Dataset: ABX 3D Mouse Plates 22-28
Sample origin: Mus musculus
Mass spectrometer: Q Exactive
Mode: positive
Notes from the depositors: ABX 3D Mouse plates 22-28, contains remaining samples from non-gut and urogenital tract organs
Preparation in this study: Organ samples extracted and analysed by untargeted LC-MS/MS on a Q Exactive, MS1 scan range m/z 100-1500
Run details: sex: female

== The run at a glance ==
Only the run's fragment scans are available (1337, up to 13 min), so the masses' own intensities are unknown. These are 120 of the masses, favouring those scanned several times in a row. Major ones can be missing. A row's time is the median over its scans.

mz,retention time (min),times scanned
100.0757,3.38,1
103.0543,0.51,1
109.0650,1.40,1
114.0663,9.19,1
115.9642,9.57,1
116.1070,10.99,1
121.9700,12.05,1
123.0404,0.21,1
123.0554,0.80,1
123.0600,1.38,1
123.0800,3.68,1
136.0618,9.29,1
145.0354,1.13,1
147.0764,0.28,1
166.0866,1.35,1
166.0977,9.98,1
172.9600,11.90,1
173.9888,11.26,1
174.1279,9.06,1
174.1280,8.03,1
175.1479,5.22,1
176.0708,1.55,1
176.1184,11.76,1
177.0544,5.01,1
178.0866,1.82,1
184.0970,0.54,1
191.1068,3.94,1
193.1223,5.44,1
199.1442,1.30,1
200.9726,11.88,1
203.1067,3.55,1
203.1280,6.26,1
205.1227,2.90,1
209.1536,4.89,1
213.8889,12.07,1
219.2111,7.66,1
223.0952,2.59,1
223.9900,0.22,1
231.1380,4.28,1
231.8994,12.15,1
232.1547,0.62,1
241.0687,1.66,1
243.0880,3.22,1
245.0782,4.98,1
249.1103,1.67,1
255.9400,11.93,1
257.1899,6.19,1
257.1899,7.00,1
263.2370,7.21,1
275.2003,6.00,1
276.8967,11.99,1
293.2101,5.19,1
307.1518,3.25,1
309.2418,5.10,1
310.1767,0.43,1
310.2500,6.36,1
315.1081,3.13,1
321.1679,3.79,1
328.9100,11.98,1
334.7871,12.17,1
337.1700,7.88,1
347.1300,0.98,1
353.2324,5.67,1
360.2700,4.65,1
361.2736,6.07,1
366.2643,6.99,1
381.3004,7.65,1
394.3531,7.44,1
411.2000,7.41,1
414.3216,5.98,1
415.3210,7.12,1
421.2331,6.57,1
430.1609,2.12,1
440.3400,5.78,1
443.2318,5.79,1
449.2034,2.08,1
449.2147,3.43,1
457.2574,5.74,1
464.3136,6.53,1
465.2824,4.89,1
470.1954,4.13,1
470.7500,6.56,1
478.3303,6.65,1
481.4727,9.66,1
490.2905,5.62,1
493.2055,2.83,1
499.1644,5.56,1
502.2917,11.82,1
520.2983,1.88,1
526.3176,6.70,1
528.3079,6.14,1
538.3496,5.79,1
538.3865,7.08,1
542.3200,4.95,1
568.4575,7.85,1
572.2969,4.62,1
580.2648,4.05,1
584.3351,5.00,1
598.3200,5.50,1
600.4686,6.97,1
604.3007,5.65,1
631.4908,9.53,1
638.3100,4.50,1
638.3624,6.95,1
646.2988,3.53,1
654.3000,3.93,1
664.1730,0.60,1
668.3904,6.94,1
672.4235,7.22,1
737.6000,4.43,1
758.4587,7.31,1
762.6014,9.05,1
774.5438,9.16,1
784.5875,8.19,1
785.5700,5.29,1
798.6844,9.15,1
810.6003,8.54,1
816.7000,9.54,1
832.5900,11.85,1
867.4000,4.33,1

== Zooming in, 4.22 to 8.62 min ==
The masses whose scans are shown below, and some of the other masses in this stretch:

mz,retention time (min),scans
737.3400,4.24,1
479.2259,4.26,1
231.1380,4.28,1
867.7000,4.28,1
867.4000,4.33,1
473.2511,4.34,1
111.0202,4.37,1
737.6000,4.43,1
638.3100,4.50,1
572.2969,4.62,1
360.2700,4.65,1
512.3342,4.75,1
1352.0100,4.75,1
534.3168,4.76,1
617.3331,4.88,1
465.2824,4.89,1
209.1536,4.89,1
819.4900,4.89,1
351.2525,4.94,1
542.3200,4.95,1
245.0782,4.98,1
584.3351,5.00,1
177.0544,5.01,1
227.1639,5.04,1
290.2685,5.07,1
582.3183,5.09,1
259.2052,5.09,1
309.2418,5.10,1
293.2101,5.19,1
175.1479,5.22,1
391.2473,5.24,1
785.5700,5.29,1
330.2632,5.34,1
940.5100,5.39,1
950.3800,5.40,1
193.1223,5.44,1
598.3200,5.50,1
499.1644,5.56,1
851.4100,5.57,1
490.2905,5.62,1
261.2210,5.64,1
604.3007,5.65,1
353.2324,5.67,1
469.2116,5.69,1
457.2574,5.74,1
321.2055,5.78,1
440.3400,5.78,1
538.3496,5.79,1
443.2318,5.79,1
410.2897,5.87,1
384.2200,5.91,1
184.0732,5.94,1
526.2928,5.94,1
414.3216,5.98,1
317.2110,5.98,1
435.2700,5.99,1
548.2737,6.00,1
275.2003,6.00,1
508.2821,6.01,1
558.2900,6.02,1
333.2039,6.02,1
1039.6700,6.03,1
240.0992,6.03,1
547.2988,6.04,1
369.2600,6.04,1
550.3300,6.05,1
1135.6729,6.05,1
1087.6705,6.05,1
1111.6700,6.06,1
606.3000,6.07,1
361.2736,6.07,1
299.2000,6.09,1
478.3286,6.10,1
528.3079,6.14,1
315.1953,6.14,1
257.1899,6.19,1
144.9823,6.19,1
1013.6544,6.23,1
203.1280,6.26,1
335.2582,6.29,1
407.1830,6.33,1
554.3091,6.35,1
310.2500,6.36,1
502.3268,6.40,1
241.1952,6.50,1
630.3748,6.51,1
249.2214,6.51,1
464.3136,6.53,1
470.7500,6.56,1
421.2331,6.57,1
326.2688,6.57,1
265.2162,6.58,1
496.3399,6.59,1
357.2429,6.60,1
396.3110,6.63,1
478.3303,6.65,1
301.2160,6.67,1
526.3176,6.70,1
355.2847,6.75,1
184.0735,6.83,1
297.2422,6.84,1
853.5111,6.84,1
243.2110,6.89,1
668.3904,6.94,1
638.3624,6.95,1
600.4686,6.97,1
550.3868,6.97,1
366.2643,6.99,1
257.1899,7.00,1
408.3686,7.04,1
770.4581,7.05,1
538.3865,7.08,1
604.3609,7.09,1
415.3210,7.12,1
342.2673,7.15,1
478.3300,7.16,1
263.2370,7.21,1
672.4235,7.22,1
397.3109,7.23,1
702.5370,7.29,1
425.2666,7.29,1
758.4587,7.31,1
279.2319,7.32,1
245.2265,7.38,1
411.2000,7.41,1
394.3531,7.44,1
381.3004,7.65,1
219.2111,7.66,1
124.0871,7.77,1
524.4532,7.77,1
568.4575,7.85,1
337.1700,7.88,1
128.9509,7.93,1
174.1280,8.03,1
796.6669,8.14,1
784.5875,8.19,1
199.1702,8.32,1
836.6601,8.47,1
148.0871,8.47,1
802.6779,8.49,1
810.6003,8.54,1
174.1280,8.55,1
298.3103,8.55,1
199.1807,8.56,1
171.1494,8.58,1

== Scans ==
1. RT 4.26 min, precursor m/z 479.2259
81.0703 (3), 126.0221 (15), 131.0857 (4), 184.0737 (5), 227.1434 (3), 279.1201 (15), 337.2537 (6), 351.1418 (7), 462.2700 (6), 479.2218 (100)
Small ions: 131.0857 C10H11+, 81.0703 C6H9+.

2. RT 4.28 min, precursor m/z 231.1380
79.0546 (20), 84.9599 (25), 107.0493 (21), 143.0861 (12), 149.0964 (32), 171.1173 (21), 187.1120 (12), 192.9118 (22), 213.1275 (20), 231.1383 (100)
Ion formula C15H19O2+; adduct and structure open.
Peaks:
- 79.0546 C6H7+ (C9H12O2 lost)
- 107.0493 C7H7O+ (C8H12O lost)
- 143.0861 C11H11+ (C4H8O2 lost)
- 149.0964 C10H13O+ (C5H6O lost)
- 171.1173 C13H15+ (C2H4O2 lost)
- 187.1120 C13H15O+ (C2H4O lost)
- 213.1275 C15H17O+ (H2O lost)
- 231.1383 precursor

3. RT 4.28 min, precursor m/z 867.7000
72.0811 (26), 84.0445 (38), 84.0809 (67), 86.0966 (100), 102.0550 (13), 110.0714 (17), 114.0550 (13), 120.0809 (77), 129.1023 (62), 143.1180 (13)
Small ions: 143.1180 C7H15N2O+, 129.1023 C6H13N2O+, 120.0809 C8H10N+, 114.0550 C5H8NO2+, 110.0714 C5H8N3+, 102.0550 C4H8NO2+, 86.0966 C5H12N+, 84.0809 C5H10N+, 84.0445 C4H6NO+, 72.0811 C4H10N+. Often a marker: 120.0809 (phenylalanine immonium), 110.0714 (histidine immonium), 86.0966 (leucine or isoleucine immonium); isomers are possible.

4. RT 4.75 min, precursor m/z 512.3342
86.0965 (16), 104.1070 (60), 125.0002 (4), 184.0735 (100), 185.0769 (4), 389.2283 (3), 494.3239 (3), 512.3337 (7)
Tentatively the lipid LPC 16:0;O (C24H50NO8P, [M+H]+).
Peaks:
- 86.0965 C5H12N+
- 104.1070 C5H14NO+
- 184.0735 C5H15NO4P+
- 512.3337 precursor

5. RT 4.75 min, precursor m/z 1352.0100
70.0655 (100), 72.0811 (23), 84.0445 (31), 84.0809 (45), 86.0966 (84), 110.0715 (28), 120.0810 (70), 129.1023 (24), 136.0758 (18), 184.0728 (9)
Small ions: 136.0758 C8H10NO+, 129.1023 C6H13N2O+, 120.0810 C8H10N+, 110.0715 C5H8N3+, 86.0966 C5H12N+, 84.0809 C5H10N+, 84.0445 C4H6NO+, 72.0811 C4H10N+, 70.0655 C4H8N+. Often a marker: 136.0758 (tyrosine immonium), 120.0810 (phenylalanine immonium), 110.0715 (histidine immonium); isomers are possible.

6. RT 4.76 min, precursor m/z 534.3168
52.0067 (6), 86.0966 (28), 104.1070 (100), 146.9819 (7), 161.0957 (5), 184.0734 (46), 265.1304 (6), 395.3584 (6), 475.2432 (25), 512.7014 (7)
Appears at about the same time as scan 4, and the two masses fit one molecule, C24H50NO8P, as [M+H]+ there and [M+Na]+ here. Tentatively the lipid LPC 16:0;O (C24H50NO8P, [M+Na]+).
Peaks:
- 86.0966 C5H12N+
- 104.1070 C5H14NO+
- 146.9819 C2H5NaO4P+
- 161.0957 C11H13O+
- 475.2432 C21H41NaO8P+ (C3H9N lost)

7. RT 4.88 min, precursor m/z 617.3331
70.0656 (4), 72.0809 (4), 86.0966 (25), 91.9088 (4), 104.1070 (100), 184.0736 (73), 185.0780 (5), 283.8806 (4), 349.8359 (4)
Small ions: 104.1070 C5H14NO+, 86.0966 C5H12N+. Often a marker: 104.1070 (choline); isomers are possible.

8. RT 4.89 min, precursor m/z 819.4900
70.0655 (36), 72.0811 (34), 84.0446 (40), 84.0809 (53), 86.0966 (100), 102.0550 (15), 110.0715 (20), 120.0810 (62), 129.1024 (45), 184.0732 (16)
Small ions: 129.1024 C6H13N2O+, 120.0810 C8H10N+, 110.0715 C5H8N3+, 102.0550 C4H8NO2+, 86.0966 C5H12N+, 84.0809 C5H10N+, 84.0446 C4H6NO+, 72.0811 C4H10N+, 70.0655 C4H8N+. Often a marker: 120.0810 (phenylalanine immonium), 110.0715 (histidine immonium), 84.0809 (lysine or pipecolate immonium); isomers are possible.

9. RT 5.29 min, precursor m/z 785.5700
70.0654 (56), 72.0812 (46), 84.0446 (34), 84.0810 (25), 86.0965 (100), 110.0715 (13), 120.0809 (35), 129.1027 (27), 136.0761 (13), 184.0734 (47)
Small ions: 136.0761 C8H10NO+, 129.1027 C6H13N2O+, 120.0809 C8H10N+, 110.0715 C5H8N3+, 86.0965 C5H12N+, 84.0810 C5H10N+, 84.0446 C4H6NO+, 72.0812 C4H10N+, 70.0654 C4H8N+. Often a marker: 120.0809 (phenylalanine immonium), 84.0810 (lysine or pipecolate immonium), 84.0446 (glutamate or glutamine fragment); isomers are possible.

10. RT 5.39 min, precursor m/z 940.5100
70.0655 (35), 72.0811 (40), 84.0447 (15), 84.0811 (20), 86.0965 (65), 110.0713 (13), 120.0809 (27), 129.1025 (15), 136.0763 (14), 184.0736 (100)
Small ions: 136.0763 C8H10NO+, 129.1025 C6H13N2O+, 120.0809 C8H10N+, 110.0713 C5H8N3+, 86.0965 C5H12N+, 84.0811 C5H10N+, 84.0447 C4H6NO+, 72.0811 C4H10N+, 70.0655 C4H8N+. Often a marker: 120.0809 (phenylalanine immonium), 84.0811 (lysine or pipecolate immonium), 84.0447 (glutamate or glutamine fragment); isomers are possible.

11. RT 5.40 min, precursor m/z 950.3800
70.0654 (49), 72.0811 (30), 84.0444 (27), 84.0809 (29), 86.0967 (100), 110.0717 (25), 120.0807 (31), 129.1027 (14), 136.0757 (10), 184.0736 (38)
Small ions: 136.0757 C8H10NO+, 129.1027 C6H13N2O+, 120.0807 C8H10N+, 110.0717 C5H8N3+, 86.0967 C5H12N+, 84.0809 C5H10N+, 84.0444 C4H6NO+, 72.0811 C4H10N+, 70.0654 C4H8N+. Often a marker: 120.0807 (phenylalanine immonium), 110.0717 (histidine immonium), 84.0809 (lysine or pipecolate immonium); isomers are possible.

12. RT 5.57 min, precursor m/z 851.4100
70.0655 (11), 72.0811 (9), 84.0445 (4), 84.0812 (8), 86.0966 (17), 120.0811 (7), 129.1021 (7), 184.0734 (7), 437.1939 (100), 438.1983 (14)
Small ions: 129.1021 C6H13N2O+, 120.0811 C8H10N+, 86.0966 C5H12N+, 84.0812 C5H10N+, 72.0811 C4H10N+, 70.0655 C4H8N+.

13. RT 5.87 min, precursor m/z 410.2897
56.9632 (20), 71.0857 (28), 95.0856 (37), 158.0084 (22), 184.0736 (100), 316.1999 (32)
Small ions: 95.0856 C7H11+, 71.0857 C5H11+.

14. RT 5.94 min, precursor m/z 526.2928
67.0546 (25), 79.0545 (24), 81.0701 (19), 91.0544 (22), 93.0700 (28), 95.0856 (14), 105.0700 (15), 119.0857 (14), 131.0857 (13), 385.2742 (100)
[M+H]+ of LPE 22:6, C27H44NO7P (rule-based lipid annotation).
Peaks:
- 67.0546 C5H7+
- 79.0545 C6H7+
- 81.0701 C6H9+
- 91.0544 C7H7+
- 93.0700 C7H9+
- 95.0856 C7H11+
- 105.0700 C8H9+
- 119.0857 C9H11+
- 131.0857 C10H11+
- 385.2742 C25H37O3+ (C2H8NO4P lost)

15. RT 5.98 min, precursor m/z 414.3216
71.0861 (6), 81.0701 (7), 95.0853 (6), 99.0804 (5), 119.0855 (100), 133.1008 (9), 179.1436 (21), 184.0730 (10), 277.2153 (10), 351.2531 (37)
Ion formula probably C23H44NO5+.
Peaks:
- 71.0861 C5H11+
- 81.0701 C6H9+
- 95.0853 C7H11+
- 99.0804 C6H11O+
- 119.0855 C9H11+
- 133.1008 C10H13+
- 179.1436 C12H19O+
- 351.2531 C21H35O4+

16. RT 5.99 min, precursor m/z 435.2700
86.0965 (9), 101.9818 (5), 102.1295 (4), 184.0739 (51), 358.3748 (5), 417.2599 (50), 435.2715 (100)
Mass differences fit H2O to 417.2599. Small ions: 86.0965 C5H12N+.

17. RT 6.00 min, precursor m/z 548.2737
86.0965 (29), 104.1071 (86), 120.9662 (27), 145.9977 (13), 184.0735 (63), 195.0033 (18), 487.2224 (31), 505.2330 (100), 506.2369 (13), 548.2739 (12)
Comes out with scan 14, and the two masses fit one molecule, C27H44NO7P, as [M+H]+ there and [M+Na]+ here. The ion is then C27H44NNaO7P+.
Peaks:
- 86.0965 C5H12N+
- 104.1071 C5H14NO+
- 145.9977 C2H6NNaO3P+
- 195.0033 C3H9NaO6P+
- 487.2224 C25H37NaO6P+ (C2H7NO lost)
- 505.2330 C25H39NaO7P+ (C2H5N lost)
- 548.2739 precursor

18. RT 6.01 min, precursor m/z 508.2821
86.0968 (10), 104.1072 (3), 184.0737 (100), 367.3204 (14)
Tentatively the lipid LPE 22:6 (C27H44NO7P, [M+H-H2O]+). Another ion of the same compound would help confirm this.
Peaks:
- 86.0968 C5H12N+
- 184.0737 C5H15NO4P+

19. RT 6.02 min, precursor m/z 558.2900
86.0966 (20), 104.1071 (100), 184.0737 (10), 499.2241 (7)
Ranked ion formulas (unconfirmed): C27H44NO11+ 0.17. Small ions: 104.1071 C5H14NO+, 86.0966 C5H12N+. Often a marker: 104.1071 (choline); isomers are possible.

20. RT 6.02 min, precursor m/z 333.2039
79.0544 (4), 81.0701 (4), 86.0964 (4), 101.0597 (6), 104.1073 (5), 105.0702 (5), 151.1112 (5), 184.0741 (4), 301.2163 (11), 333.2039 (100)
Small ions: 105.0702 C8H9+, 104.1073 C5H14NO+, 101.0597 C5H9O2+, 86.0964 C5H12N+, 81.0701 C6H9+, 79.0544 C6H7+. Often a marker: 104.1073 (choline); isomers are possible.

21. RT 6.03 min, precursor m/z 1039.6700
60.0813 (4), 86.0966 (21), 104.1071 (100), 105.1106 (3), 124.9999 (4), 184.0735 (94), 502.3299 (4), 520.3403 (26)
Ion formula probably C52H101N2O14P2+.
Peaks:
- 60.0813 C3H10N+
- 86.0966 C5H12N+
- 104.1071 C5H14NO+
- 124.9999 C2H6O4P+
- 184.0735 C5H15NO4P+
- 502.3299 C26H49NO6P+

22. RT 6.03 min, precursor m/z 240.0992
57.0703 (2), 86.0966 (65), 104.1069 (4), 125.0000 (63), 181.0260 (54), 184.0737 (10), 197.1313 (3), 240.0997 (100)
[M]+ of C8H19NO5P; a weak lead is C[N+](C)(C)CCOP(=O)(O)OCCC=O or something close to it.
Peaks:
- 86.0966 C5H12N+ (C3H7O5P lost)
- 104.1069 C5H14NO+ (C3H5O4P lost)
- 125.0000 C2H6O4P+ (C6H13NO lost)
- 181.0260 C5H10O5P+ (C3H9N lost)
- 184.0737 C5H15NO4P+ (C3H4O lost)
- 240.0997 precursor

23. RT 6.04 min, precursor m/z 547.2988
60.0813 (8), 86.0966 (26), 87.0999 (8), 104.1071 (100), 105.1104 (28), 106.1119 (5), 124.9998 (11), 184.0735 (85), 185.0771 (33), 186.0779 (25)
Small ions: 104.1071 C5H14NO+, 86.0966 C5H12N+, 60.0813 C3H10N+. Often a marker: 104.1071 (choline); isomers are possible.

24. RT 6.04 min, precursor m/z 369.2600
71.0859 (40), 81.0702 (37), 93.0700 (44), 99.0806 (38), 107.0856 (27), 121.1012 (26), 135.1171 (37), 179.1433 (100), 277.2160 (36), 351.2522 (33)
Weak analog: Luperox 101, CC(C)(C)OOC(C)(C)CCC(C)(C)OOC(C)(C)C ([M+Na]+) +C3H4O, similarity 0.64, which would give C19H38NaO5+. Ranked ion formulas (unconfirmed): C16H37N2O7+ 0.16. Small ions: 135.1171 C10H15+, 121.1012 C9H13+, 107.0856 C8H11+, 99.0806 C6H11O+, 93.0700 C7H9+, 81.0702 C6H9+, 71.0859 C5H11+.

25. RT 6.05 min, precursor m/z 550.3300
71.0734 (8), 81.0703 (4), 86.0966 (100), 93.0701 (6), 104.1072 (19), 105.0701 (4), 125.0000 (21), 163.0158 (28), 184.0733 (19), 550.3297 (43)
Ion formula probably C30H49NO6P+.
Candidates for C30H49NO6P [M]+, with the chance of each:
- CCC=CCC=CCC=CCC=CCC=CCC=CCCC(=O)OCC1COP(=O)(OCC[N+](C)(C)C)O1 (in silico), p=0.09
- something else, p=0.91
Peaks:
- 86.0966 C5H12N+
- 93.0701 C7H9+
- 104.1072 C5H14NO+
- 125.0000 C2H6O4P+
- 163.0158 C5H8O4P+
- 184.0733 C5H15NO4P+
- 550.3297 precursor

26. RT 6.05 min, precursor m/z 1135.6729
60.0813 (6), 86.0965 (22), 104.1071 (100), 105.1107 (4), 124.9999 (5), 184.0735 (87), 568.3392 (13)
Ion formula probably C60H101N2O14P2+. A better scan would help confirm this.
Peaks:
- 60.0813 C3H10N+
- 86.0965 C5H12N+
- 104.1071 C5H14NO+
- 124.9999 C2H6O4P+
- 184.0735 C5H15NO4P+

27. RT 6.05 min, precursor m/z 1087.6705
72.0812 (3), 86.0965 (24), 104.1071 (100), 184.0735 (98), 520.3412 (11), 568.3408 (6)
Ion formula probably C56H101N2O14P2+.
Peaks:
- 86.0965 C5H12N+
- 104.1071 C5H14NO+
- 184.0735 C5H15NO4P+

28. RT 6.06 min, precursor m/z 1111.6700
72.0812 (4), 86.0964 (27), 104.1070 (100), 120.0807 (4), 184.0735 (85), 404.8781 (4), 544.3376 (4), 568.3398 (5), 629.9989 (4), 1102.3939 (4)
Small ions: 104.1070 C5H14NO+, 86.0964 C5H12N+. Often a marker: 104.1070 (choline); isomers are possible.

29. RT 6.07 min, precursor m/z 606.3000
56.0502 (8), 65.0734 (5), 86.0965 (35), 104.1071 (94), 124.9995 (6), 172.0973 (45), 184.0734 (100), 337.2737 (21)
Small ions: 172.0973 C8H14NO3+, 104.1071 C5H14NO+, 86.0965 C5H12N+. Often a marker: 104.1071 (choline); isomers are possible.

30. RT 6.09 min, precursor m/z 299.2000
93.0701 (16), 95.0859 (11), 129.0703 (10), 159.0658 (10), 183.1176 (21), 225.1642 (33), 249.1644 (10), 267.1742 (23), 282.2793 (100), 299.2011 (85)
Ion formula C20H27O2+; adduct and structure open. A better scan would help confirm this.
Peaks:
- 93.0701 C7H9+
- 95.0859 C7H11+
- 129.0703 C10H9+ (C10H18O2 lost)
- 183.1176 C14H15+ (C6H12O2 lost)
- 225.1642 C17H21+ (C3H6O2 lost)
- 249.1644 C19H21+
- 267.1742 C19H23O+ (CH4O lost)
- 299.2011 precursor

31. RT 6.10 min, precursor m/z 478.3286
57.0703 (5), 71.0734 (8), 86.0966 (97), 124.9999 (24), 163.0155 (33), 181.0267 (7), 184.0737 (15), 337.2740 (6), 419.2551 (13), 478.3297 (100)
Probably LPC 16:0, C24H50NO7P, as [M+H-H2O]+.
Peaks:
- 57.0703 C4H9+
- 86.0966 C5H12N+
- 124.9999 C2H6O4P+
- 163.0155 C5H8O4P+
- 181.0267 C5H10O5P+
- 184.0737 C5H15NO4P+
- 337.2740 C21H37O3+
- 419.2551 C21H40O6P+ (C3H9N lost)
- 478.3297 precursor

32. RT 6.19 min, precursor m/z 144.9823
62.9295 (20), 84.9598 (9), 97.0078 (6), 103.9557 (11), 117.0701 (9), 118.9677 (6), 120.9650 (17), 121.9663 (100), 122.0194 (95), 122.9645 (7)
Reads as inorganic or metal-containing ion.

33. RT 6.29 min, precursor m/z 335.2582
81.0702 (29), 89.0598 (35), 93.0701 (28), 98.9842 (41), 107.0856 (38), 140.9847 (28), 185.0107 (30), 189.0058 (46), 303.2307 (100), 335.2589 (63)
Ion formula probably C21H35O3+.

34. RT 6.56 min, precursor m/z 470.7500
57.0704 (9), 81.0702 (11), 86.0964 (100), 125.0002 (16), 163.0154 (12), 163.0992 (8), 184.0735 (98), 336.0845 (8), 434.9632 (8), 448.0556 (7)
Small ions: 86.0964 C5H12N+, 81.0702 C6H9+, 57.0704 C4H9+.

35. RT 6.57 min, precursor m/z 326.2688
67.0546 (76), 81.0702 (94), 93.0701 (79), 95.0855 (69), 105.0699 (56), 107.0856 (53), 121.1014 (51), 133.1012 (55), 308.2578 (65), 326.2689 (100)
Ion formula C19H36NO3+; adduct and structure open.
Peaks:
- 67.0546 C5H7+
- 81.0702 C6H9+
- 93.0701 C7H9+
- 95.0855 C7H11+
- 105.0699 C8H9+
- 107.0856 C8H11+
- 121.1014 C9H13+
- 133.1012 C10H13+
- 308.2578 C19H34NO2+ (H2O lost)
- 326.2689 precursor

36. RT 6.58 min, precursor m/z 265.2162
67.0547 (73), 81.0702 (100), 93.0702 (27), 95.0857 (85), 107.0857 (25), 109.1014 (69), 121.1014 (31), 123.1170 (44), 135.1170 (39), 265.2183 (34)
Ion formula C17H29O2+; adduct and structure open.
Peaks:
- 67.0547 C5H7+ (C12H22O2 lost)
- 81.0702 C6H9+ (C11H20O2 lost)
- 93.0702 C7H9+ (C10H20O2 lost)
- 95.0857 C7H11+ (C10H18O2 lost)
- 107.0857 C8H11+ (C9H18O2 lost)
- 109.1014 C8H13+ (C9H16O2 lost)
- 121.1014 C9H13+ (C8H16O2 lost)
- 123.1170 C9H15+ (C8H14O2 lost)
- 135.1170 C10H15+ (C7H14O2 lost)
- 265.2183 precursor

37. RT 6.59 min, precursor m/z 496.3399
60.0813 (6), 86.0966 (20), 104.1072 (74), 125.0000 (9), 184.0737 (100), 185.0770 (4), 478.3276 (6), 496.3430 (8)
[M+H]+ of LPC 16:0, C24H50NO7P (rule-based lipid annotation).
Peaks:
- 60.0813 C3H10N+
- 86.0966 C5H12N+
- 104.1072 C5H14NO+
- 125.0000 C2H6O4P+
- 184.0737 C5H15NO4P+
- 496.3430 precursor

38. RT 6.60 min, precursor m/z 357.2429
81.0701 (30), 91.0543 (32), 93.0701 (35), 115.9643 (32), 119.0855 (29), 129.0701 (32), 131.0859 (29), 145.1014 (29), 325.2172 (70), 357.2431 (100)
Ion formula C23H33O3+; adduct and structure open.
Peaks:
- 81.0701 C6H9+
- 91.0543 C7H7+
- 93.0701 C7H9+
- 119.0855 C9H11+
- 129.0701 C10H9+
- 131.0859 C10H11+
- 145.1014 C11H13+
- 325.2172 C22H29O2+ (CH4O lost)
- 357.2431 precursor

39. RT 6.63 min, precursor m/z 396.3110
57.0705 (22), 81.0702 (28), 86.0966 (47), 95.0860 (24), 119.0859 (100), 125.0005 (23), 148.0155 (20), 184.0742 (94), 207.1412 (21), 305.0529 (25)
Small ions: 119.0859 C9H11+, 95.0860 C7H11+, 86.0966 C5H12N+, 81.0702 C6H9+, 57.0705 C4H9+.

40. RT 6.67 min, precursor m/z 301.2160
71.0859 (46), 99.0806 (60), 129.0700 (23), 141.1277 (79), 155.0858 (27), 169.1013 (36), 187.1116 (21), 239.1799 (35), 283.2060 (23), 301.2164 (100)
Ion formula C20H29O2+; adduct and structure open.
Peaks:
- 71.0859 C5H11+
- 99.0806 C6H11O+
- 129.0700 C10H9+ (C10H20O2 lost)
- 141.1277 C9H17O+ (C11H12O lost)
- 155.0858 C12H11+ (C8H18O2 lost)
- 169.1013 C13H13+ (C7H16O2 lost)
- 187.1116 C13H15O+ (C7H14O lost)
- 239.1799 C18H23+ (C2H6O2 lost)
- 283.2060 C20H27O+ (H2O lost)
- 301.2164 precursor

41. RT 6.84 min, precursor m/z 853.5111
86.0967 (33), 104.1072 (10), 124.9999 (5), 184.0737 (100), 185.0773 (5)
Small ions: 104.1072 C5H14NO+, 86.0967 C5H12N+.

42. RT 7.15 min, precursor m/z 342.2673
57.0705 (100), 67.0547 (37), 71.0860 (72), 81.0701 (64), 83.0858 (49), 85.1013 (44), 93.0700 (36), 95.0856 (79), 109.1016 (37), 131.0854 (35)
Small ions: 131.0854 C10H11+, 109.1016 C8H13+, 95.0856 C7H11+, 93.0700 C7H9+, 85.1013 C6H13+, 83.0858 C6H11+, 81.0701 C6H9+, 71.0860 C5H11+, 67.0547 C5H7+, 57.0705 C4H9+.

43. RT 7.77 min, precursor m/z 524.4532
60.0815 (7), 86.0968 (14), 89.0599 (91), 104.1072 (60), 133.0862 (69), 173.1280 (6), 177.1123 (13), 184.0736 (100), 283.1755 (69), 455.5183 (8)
Small ions: 133.0862 C6H13O3+, 104.1072 C5H14NO+, 89.0599 C4H9O2+, 86.0968 C5H12N+. Often a marker: 133.0862 (polyethylene glycol unit), 104.1072 (choline), 89.0599 (polyethylene glycol unit); isomers are possible.

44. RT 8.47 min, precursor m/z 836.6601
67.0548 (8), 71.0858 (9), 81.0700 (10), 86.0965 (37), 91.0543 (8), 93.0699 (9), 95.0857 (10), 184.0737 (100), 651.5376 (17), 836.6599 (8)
Small ions: 95.0857 C7H11+, 93.0699 C7H9+, 91.0543 C7H7+, 86.0965 C5H12N+, 81.0700 C6H9+, 71.0858 C5H11+, 67.0548 C5H7+.

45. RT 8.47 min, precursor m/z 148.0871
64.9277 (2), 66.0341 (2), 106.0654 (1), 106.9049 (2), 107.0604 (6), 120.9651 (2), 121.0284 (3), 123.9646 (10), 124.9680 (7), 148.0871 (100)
Ion formula probably C8H10N3+.

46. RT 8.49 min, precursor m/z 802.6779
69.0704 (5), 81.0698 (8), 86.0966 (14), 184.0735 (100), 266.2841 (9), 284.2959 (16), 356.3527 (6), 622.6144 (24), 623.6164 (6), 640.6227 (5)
Mass differences fit C6H12O6 to 622.6144. Small ions: 86.0966 C5H12N+, 81.0698 C6H9+, 69.0704 C5H9+.

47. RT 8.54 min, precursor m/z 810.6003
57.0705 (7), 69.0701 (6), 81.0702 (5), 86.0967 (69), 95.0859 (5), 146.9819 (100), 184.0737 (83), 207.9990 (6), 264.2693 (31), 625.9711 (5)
Ion formula C46H85NO8P+; adduct and structure open. Class: Glycerophospholipids. A better scan would help confirm this.
Peaks:
- 57.0705 C4H9+
- 69.0701 C5H9+
- 81.0702 C6H9+
- 86.0967 C5H12N+
- 95.0859 C7H11+
- 184.0737 C5H15NO4P+
- 264.2693 C18H34N+

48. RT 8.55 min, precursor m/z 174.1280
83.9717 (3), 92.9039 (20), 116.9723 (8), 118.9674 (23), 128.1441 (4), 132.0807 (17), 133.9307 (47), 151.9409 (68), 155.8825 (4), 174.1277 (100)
Ion formula C12H16N+; adduct and structure open. A better scan would help confirm this. Much of the strong signal is not assigned to this ion.

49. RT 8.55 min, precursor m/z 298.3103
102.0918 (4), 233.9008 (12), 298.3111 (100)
Ion formula C19H40NO+; adduct and structure open. A better scan would help confirm this.

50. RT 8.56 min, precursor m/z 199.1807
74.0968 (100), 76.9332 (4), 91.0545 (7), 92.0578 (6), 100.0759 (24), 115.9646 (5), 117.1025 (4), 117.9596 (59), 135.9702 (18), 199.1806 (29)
Likely formula C11H22N2O ([M+H]+, ion C11H23N2O+). Class: Organic carbonic acids and derivatives.
Candidates for C11H22N2O [M+H]+, with the chance of each:
- 3-cyclohexyl-1,1-diethylurea, CCN(CC)C(=O)NC1CCCCC1, p=0.49
- something else, p=0.51
Peaks:
- 74.0968 C4H12N+ (C7H11NO lost)
- 91.0545 C7H7+
- 100.0759 C5H10NO+ (C6H13N lost)
- 117.1025 C5H13N2O+ (C6H10 lost)
- 199.1806 precursor

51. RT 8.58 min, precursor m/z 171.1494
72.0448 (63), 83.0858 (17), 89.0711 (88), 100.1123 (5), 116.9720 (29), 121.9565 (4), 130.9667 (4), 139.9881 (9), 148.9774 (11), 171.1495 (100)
[M+H]+ of C9H18N2O; best candidate, uncertain: 3-Cyclohexyl-1,1-dimethylurea, CN(C)C(=O)NC1CCCCC1.
Candidates for C9H18N2O [M+H]+, with the chance of each:
- 3-Cyclohexyl-1,1-dimethylurea, CN(C)C(=O)NC1CCCCC1, p=0.57
- something else, p=0.43
Peaks:
- 72.0448 C3H6NO+ (C6H13N lost)
- 83.0858 C6H11+ (C3H8N2O lost)
- 89.0711 C3H9N2O+ (C6H10 lost)
- 100.1123 C6H14N+ (C3H5NO lost)
- 171.1495 precursor

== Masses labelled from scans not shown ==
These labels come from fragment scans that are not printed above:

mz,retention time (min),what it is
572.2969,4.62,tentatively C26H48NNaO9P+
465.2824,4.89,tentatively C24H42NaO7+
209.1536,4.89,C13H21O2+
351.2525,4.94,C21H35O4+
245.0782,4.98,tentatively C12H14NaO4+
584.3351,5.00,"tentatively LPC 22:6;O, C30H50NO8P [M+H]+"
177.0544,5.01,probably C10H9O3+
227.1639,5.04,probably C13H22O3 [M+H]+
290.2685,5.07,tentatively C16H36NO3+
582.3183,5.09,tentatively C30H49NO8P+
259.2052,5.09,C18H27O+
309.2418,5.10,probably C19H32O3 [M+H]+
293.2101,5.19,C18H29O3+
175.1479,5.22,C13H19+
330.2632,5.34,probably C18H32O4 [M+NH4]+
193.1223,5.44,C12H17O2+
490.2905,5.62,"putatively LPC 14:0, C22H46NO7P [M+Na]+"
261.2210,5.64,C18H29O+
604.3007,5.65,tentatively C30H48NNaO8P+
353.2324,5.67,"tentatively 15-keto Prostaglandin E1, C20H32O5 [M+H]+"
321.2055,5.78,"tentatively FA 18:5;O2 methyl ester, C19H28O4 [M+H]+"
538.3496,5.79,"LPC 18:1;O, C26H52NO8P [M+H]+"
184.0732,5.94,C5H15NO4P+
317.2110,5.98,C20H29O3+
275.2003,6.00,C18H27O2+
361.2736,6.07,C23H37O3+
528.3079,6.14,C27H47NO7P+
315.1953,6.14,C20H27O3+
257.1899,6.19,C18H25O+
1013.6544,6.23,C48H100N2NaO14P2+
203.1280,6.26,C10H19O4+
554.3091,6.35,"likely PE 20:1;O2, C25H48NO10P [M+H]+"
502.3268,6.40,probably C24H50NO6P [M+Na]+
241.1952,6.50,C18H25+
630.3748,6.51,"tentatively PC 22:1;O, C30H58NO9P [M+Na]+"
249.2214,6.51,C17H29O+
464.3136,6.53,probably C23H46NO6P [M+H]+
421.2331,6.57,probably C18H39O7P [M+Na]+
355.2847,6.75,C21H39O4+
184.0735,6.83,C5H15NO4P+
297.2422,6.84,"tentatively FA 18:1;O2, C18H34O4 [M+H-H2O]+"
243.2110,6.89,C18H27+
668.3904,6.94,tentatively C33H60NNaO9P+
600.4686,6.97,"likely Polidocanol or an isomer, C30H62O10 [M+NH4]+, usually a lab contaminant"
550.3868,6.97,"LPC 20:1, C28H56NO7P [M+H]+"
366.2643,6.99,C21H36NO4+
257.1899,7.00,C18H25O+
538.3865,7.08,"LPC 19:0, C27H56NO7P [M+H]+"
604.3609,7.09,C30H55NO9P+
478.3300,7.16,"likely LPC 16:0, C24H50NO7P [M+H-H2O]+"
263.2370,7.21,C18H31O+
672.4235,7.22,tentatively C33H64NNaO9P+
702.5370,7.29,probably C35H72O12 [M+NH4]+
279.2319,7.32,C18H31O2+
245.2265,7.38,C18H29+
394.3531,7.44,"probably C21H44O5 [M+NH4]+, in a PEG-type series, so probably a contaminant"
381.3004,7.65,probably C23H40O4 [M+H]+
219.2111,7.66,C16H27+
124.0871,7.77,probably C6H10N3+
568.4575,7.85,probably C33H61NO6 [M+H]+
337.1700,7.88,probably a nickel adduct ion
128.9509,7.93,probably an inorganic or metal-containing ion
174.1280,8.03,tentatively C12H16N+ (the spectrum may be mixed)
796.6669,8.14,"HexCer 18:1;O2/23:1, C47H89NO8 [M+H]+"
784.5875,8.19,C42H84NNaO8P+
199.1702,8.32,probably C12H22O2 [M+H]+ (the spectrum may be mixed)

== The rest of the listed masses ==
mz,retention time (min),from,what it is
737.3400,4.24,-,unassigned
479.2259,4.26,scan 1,unassigned
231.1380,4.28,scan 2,C15H19O2+
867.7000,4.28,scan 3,unassigned
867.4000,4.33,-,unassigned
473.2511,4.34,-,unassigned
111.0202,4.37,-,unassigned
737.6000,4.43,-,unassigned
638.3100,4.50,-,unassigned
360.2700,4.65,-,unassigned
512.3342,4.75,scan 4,"tentatively LPC 16:0;O, C24H50NO8P [M+H]+"
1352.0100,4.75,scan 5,unassigned
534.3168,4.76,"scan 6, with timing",probably [M+Na]+ of the molecule that gives 512.3342 (tentatively LPC 16:0;O)
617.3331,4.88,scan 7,unassigned
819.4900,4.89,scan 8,unassigned
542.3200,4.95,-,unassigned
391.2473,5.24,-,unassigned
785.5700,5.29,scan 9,unassigned
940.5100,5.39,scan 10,unassigned
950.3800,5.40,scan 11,unassigned
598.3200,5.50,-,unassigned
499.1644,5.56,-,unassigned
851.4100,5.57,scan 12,unassigned
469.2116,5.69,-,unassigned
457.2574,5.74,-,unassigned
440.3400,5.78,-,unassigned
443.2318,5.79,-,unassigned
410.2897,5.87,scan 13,unassigned
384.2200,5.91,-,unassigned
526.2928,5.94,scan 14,"LPE 22:6, C27H44NO7P [M+H]+"
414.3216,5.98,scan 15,tentatively C23H44NO5+
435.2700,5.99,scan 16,unassigned
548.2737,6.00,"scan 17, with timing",probably [M+Na]+ of the molecule that gives 526.2928 (LPE 22:6)
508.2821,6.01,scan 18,"tentatively LPE 22:6, C27H44NO7P [M+H-H2O]+"
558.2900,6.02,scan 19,unassigned
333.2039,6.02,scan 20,unassigned
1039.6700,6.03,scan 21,tentatively C52H101N2O14P2+
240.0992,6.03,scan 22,"tentatively C[N+](C)(C)CCOP(=O)(O)OCCC=O or an isomer, C8H19NO5P [M]+"
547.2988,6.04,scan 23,unassigned
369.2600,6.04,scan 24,unassigned
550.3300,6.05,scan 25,tentatively C30H49NO6P+
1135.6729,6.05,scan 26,tentatively C60H101N2O14P2+
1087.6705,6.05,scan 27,tentatively C56H101N2O14P2+
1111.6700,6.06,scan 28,unassigned
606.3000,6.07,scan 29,unassigned
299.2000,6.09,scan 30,probably C20H27O2+
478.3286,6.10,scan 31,"likely LPC 16:0, C24H50NO7P [M+H-H2O]+"
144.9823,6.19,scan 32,probably an inorganic or metal-containing ion
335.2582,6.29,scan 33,tentatively C21H35O3+
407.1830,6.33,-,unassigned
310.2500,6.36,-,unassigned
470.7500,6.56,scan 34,unassigned
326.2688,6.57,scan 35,C19H36NO3+
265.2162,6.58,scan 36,C17H29O2+
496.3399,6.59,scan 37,"LPC 16:0, C24H50NO7P [M+H]+"
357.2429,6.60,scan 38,C23H33O3+
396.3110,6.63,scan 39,unassigned
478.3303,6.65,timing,probably [M+H-H2O]+ of the molecule that gives 496.3399 (LPC 16:0)
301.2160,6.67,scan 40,C20H29O2+
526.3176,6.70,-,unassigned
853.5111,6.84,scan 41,unassigned
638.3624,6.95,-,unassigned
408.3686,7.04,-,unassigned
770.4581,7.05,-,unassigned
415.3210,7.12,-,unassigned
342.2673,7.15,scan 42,unassigned
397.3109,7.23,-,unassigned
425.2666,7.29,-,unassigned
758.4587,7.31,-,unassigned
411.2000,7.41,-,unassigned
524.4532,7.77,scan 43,unassigned
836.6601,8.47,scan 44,unassigned
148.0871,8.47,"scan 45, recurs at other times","tentatively C8H10N3+ (perhaps background, or a peak's tail)"
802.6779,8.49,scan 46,unassigned
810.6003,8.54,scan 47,probably C46H85NO8P+
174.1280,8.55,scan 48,probably C12H16N+ (the spectrum may be mixed)
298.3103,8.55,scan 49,probably C19H40NO+
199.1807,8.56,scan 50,probably C11H22N2O [M+H]+
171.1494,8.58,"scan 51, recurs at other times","tentatively 3-Cyclohexyl-1,1-dimethylurea, C9H18N2O [M+H]+ (perhaps background, or a peak's tail)"

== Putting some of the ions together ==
- At 4.75 min, 2 masses probably come from one molecule, tentatively LPC 16:0;O (C24H50NO8P): 512.3342 [M+H]+ and 534.3168 [M+Na]+.
- At 5.94 min, 2 masses probably come from one molecule, LPE 22:6 (C27H44NO7P): 526.2928 [M+H]+ and 548.2737 [M+Na]+.
- At 6.59 min, 2 masses probably come from one molecule, LPC 16:0 (C24H50NO7P): 496.3399 [M+H]+ and 478.3303 [M+H-H2O]+.